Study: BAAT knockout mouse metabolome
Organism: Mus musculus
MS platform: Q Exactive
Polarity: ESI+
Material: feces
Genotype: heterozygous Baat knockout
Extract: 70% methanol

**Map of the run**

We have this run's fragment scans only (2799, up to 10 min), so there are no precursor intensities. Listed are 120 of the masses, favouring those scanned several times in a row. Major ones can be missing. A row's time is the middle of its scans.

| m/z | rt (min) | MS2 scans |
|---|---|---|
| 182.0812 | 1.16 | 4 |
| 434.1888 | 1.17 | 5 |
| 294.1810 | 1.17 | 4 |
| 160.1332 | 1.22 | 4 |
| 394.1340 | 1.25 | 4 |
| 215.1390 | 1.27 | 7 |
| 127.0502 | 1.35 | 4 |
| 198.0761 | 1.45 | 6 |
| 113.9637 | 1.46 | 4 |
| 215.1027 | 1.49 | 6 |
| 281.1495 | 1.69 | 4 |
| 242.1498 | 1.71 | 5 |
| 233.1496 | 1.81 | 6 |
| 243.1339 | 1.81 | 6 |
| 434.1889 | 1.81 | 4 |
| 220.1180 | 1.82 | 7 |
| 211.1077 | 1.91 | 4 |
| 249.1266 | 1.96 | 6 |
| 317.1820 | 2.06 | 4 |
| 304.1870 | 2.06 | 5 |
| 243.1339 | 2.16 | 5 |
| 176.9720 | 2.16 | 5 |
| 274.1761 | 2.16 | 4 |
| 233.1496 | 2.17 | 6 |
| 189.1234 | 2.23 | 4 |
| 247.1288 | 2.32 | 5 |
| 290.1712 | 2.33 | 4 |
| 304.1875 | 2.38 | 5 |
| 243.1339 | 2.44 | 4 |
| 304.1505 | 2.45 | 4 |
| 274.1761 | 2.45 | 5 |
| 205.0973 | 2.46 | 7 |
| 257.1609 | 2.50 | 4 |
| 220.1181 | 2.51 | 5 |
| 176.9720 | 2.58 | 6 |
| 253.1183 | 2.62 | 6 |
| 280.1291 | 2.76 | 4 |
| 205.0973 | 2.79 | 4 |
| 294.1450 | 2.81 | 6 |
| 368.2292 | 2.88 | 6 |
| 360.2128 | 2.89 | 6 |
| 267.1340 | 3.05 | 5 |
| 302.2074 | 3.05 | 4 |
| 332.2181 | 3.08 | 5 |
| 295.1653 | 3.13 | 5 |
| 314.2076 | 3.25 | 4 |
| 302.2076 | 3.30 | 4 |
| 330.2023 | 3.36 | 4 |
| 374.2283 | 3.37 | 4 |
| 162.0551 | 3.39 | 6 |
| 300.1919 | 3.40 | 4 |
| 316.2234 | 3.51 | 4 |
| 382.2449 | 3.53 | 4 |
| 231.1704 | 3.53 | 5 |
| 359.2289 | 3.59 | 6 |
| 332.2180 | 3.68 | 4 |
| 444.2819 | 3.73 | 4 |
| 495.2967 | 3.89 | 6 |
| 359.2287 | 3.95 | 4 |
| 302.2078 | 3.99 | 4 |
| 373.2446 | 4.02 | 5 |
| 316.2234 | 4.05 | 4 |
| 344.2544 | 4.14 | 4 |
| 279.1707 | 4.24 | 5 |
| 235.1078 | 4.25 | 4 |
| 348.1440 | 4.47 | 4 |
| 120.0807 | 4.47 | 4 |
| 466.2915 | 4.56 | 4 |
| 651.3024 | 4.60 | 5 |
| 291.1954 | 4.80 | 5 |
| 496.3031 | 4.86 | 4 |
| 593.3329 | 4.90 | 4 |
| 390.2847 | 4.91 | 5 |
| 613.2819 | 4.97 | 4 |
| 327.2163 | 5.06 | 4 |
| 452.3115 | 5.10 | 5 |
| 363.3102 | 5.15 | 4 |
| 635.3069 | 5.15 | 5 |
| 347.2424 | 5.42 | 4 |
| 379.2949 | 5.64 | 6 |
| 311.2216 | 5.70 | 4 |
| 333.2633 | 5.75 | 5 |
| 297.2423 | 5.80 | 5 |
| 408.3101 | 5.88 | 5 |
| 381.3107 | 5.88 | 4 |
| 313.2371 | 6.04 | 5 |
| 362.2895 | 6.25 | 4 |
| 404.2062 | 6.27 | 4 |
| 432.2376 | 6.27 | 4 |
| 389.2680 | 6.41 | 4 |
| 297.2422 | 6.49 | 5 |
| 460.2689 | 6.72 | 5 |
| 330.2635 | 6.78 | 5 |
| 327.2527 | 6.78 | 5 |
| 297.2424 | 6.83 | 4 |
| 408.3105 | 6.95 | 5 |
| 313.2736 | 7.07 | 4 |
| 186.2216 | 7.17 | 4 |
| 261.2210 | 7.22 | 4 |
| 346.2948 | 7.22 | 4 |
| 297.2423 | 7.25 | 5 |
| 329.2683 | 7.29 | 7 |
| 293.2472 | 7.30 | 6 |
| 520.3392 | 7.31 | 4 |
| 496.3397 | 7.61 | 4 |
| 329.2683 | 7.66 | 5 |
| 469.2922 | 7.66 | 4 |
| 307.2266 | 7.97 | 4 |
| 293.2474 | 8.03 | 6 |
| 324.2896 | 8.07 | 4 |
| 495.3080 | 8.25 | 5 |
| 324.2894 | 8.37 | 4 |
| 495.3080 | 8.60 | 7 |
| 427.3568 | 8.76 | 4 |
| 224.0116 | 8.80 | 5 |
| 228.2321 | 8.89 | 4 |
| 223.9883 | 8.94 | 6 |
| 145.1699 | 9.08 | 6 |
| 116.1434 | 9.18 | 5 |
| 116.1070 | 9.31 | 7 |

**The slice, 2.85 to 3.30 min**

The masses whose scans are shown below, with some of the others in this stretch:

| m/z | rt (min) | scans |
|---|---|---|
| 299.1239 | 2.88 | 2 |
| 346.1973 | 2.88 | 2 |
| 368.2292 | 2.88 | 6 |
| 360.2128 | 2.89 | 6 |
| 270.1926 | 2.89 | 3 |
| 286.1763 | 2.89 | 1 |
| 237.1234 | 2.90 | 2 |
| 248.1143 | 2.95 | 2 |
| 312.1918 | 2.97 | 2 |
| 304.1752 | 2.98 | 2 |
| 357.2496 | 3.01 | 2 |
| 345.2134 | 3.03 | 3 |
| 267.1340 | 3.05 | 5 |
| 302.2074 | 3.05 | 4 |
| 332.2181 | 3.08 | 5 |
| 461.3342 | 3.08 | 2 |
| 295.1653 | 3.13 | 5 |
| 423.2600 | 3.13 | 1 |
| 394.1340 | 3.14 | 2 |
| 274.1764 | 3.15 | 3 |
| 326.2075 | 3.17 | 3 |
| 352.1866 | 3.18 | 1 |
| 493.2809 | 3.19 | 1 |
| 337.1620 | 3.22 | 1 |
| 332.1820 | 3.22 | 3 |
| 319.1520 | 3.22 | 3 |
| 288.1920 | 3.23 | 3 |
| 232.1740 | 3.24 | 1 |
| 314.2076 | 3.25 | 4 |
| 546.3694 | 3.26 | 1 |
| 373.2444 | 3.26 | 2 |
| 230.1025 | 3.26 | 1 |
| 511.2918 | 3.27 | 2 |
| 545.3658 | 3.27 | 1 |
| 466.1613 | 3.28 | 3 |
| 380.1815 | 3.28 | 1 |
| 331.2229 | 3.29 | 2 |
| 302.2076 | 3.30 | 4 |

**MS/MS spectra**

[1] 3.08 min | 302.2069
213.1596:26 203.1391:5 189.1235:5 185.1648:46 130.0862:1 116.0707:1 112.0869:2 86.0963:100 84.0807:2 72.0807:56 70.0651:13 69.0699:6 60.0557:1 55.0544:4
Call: [M+H]+ of C14H27N3O4; a weak lead is Ile-Val-Ala, CCC(C)C(N)C(=O)NC(C(=O)NC(C)C(=O)O)C(C)C or something close to it. (p = 0.51).
Candidates for C14H27N3O4 [M+H]+, with the chance of each:
  Ile-Val-Ala, CCC(C)C(N)C(=O)NC(C(=O)NC(C)C(=O)O)C(C)C, p=0.24
  Val-Ile-Ala, CCC(C)C(NC(=O)C(N)C(C)C)C(=O)NC(C)C(=O)O, p=0.04
  Leu-Val-Ala, CC(C)CC(N)C(=O)NC(C(=O)NC(C)C(=O)O)C(C)C, p=0.03
  not listed, p=0.69

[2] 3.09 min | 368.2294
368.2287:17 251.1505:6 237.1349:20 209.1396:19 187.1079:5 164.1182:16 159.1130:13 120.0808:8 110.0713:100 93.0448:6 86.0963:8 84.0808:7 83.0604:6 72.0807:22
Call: Likely formula C17H29N5O4 ([M+H]+, ion C17H30N5O4+). (p = 0.98).
Candidates for C17H29N5O4 [M+H]+, with the chance of each:
  CC(C)CC(NC(=O)C(NC(=O)C(N)Cc1cnc[nH]1)C(C)C)C(=O)O, p=0.12
  CCC(C)C(NC(=O)C(NC(=O)C(N)Cc1cnc[nH]1)C(C)C)C(=O)O, p=0.09
  not listed, p=0.79

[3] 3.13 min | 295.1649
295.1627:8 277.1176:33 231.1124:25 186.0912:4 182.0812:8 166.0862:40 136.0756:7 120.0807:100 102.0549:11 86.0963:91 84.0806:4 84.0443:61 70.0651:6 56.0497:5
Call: Likely formula C15H22N2O4 ([M+H]+, ion C15H23N2O4+). (p = 0.96).
Candidates for C15H22N2O4 [M+H]+, with the chance of each:
  H-Leu-Tyr-OH, CC(C)CC(N)C(=O)NC(Cc1ccc(O)cc1)C(=O)O, p=0.19
  Ile-Tyr, CCC(C)C(N)C(=O)NC(Cc1ccc(O)cc1)C(=O)O, p=0.06
  not listed, p=0.75

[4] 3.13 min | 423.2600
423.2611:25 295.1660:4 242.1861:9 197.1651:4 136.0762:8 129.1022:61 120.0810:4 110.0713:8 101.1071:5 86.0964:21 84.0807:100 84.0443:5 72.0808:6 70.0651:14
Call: Likely formula C21H34N4O5 ([M+H]+, ion C21H35N4O5+). (p = 0.94) Likely class: Polypeptides.

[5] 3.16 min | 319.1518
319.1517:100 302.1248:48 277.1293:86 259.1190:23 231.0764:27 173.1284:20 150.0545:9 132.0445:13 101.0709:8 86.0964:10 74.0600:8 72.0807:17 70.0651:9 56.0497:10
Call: Precursor loses NH3 to 302.1248. Ion formula probably C14H19N6O3+. This scan alone may not settle the call. (p = 0.68)

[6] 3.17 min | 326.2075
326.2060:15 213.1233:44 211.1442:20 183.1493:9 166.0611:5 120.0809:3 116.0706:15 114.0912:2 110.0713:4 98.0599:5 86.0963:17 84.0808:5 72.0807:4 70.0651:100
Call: [M+H]+ of C16H27N3O4; a weak lead is Ile-Pro-Pro, CCC(C)C(N)C(=O)N1CCCC1C(=O)N1CCCC1C(=O)O or something close to it. (p = 0.57) Likely class: Polypeptides.

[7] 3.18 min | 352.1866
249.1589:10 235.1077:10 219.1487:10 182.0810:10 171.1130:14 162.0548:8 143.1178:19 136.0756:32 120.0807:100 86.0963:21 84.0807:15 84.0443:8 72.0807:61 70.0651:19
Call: [M+H]+ of C17H25N3O5; a weak lead is Val-Ala-Tyr, CC(NC(=O)C(N)C(C)C)C(=O)NC(Cc1ccc(O)cc1)C(=O)O or something close to it. (p = 0.52).
Candidates for C17H25N3O5 [M+H]+, with the chance of each:
  Val-Ala-Tyr, CC(NC(=O)C(N)C(C)C)C(=O)NC(Cc1ccc(O)cc1)C(=O)O, p=0.36
  Ala-Val-Tyr, CC(N)C(=O)NC(C(=O)NC(Cc1ccc(O)cc1)C(=O)O)C(C)C, p=0.03
  not listed, p=0.61

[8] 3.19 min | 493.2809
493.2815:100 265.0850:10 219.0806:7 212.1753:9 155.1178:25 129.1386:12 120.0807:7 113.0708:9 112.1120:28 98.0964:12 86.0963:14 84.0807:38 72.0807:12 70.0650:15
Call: [M+H]+ of C28H36N4O4; a weak lead is O=C1CC2NCCCNCCCCN(CCCN1)C(=O)C1c3c(cccc32)OC1c1ccc(O)cc1 or something close to it. (p = 0.51)

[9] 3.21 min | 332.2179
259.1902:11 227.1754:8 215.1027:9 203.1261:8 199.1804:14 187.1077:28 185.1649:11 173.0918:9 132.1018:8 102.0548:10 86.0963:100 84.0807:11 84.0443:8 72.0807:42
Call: Likely formula C15H29N3O5 ([M+H]+, ion C15H30N3O5+). (p = 0.95). Likely class: Polypeptides.
Candidates for C15H29N3O5 [M+H]+, with the chance of each:
  Ile-Ile-Ser, CCC(C)C(N)C(=O)NC(C(=O)NC(CO)C(=O)O)C(C)CC, p=0.09
  Ile-Leu-Ser, CCC(C)C(N)C(=O)NC(CC(C)C)C(=O)NC(CO)C(=O)O, p=0.08
  Leu-Ile-Ser, CCC(C)C(NC(=O)C(N)CC(C)C)C(=O)NC(CO)C(=O)O, p=0.07
  Leu-Leu-Ser, CC(C)CC(N)C(=O)NC(CC(C)C)C(=O)NC(CO)C(=O)O, p=0.05
  not listed, p=0.71

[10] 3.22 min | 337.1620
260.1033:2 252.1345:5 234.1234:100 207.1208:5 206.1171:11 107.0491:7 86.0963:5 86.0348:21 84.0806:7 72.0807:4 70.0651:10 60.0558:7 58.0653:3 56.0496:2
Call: Ion formula probably C14H21N6O4+. This ion alone may not settle the call. (p = 0.68)

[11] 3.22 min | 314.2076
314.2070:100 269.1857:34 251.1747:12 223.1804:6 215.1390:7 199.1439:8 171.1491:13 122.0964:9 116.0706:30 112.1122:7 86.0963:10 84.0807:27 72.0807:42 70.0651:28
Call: Precursor loses CH3NO to 269.1857. Composition C15H28N3O4+; not identified further. (p = 0.90) Likely class: Carboxylic acids and derivatives. This scan alone may not settle the call.

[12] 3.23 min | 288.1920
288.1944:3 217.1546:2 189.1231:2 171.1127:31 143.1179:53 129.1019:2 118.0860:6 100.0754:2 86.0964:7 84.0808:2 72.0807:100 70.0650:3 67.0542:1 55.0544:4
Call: Likely Ala-Val-Val, CC(N)C(=O)NC(C(=O)NC(C(=O)O)C(C)C)C(C)C or a close isomer (C13H25N3O4, [M+H]+). (p = 0.71)

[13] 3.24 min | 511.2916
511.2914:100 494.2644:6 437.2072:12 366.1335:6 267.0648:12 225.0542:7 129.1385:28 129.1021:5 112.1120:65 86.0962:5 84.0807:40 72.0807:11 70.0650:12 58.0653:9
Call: Ion formula probably C28H39N4O5+. This ion alone may not settle the call. (p = 0.75)

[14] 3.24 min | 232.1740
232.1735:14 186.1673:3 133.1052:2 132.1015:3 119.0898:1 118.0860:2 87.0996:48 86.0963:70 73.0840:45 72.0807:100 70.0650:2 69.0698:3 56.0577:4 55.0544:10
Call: [M+H]+ of C11H22N2O3; a weak lead is ValylIsoleucine, CCC(C)C(NC(=O)C(N)C(C)C)C(=O)O or something close to it. (p = 0.51) Likely class: Carboxylic acids and derivatives. The selected precursor is its M+1 isotope peak.

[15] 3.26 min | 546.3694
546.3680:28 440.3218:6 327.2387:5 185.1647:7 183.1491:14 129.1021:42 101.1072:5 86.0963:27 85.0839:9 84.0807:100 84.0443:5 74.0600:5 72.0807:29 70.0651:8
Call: Small ions: 129.1021 C6H13N2O+, 86.0963 C5H12N+, 84.0807 C5H10N+, 72.0807 C4H10N+, 70.0651 C4H8N+. Often a marker: 86.0963 (leucine or isoleucine immonium), 84.0807 (lysine or pipecolate immonium); isomers are possible. Tentative formulas, best first: C34H48N3O3+, score 0.10.

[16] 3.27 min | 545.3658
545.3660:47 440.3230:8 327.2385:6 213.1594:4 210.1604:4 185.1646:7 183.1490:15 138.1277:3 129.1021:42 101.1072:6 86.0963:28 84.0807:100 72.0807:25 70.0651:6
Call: Likely formula C25H48N6O7 ([M+H]+, ion C25H49N6O7+). (p = 0.82). Likely class: Carboxylic acids and derivatives.
Candidates for C25H48N6O7 [M+H]+, with the chance of each:
  CCC(C)C(NC(=O)C(NC(=O)C(NC(=O)C(N)CCCCN)C(C)C)C(C)C)C(=O)NC(CO)C(=O)O (in silico), p=0.09
  CC(C)CC(NC(=O)C(NC(=O)C(NC(=O)C(N)CCCCN)C(C)C)C(C)C)C(=O)NC(CO)C(=O)O (in silico), p=0.03
  not listed, p=0.88

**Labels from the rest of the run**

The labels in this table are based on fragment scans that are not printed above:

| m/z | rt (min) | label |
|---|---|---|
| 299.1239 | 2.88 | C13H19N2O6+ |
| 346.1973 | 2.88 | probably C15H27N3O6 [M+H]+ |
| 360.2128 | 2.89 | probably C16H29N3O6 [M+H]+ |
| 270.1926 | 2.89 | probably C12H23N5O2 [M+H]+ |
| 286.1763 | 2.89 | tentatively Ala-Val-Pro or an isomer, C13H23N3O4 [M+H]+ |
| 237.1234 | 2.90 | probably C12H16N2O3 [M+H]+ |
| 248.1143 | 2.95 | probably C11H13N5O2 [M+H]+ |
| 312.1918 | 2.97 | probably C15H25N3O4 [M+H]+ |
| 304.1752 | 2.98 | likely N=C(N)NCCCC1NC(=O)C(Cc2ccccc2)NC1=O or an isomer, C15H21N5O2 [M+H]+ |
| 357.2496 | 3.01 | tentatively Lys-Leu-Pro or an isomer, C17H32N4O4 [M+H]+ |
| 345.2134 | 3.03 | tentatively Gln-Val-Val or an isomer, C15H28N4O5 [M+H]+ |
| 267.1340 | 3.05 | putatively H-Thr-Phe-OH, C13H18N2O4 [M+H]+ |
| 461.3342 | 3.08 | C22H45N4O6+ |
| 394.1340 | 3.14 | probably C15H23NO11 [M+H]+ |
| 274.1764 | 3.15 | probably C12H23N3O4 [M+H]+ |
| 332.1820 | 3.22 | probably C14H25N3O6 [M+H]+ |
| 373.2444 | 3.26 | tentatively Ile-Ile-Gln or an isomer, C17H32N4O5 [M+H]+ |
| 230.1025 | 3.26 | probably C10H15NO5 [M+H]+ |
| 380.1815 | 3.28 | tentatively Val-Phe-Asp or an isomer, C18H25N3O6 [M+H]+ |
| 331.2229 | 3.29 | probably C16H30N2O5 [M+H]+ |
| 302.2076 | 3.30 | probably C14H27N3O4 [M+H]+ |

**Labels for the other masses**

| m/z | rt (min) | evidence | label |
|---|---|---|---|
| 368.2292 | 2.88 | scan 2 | probably C17H29N5O4 [M+H]+ |
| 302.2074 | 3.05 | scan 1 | tentatively Ile-Val-Ala or an isomer, C14H27N3O4 [M+H]+ |
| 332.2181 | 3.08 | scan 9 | probably C15H29N3O5 [M+H]+ |
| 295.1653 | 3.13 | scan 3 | probably C15H22N2O4 [M+H]+ |
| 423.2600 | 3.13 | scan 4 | probably C21H34N4O5 [M+H]+ |
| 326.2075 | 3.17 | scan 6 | tentatively Ile-Pro-Pro or an isomer, C16H27N3O4 [M+H]+ |
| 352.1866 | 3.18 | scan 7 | tentatively Val-Ala-Tyr or an isomer, C17H25N3O5 [M+H]+ |
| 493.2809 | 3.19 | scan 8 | tentatively O=C1CC2NCCCNCCCCN(CCCN1)C(=O)C1c3c(cccc32)OC1c1ccc(O)cc1 or an isomer, C28H36N4O4 [M+H]+ |
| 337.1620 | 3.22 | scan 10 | tentatively C14H21N6O4+ |
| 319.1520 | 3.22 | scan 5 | tentatively C14H19N6O3+ |
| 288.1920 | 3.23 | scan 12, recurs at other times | likely Ala-Val-Val or an isomer, C13H25N3O4 [M+H]+ (perhaps background, or a peak's tail) |
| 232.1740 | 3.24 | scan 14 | perhaps an isotope peak of C11H23N2O3+ |
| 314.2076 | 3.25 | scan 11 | probably C15H28N3O4+ |
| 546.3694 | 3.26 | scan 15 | unassigned |
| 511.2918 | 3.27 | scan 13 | tentatively C28H39N4O5+ |
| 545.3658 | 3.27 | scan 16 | probably C25H48N6O7 [M+H]+ |
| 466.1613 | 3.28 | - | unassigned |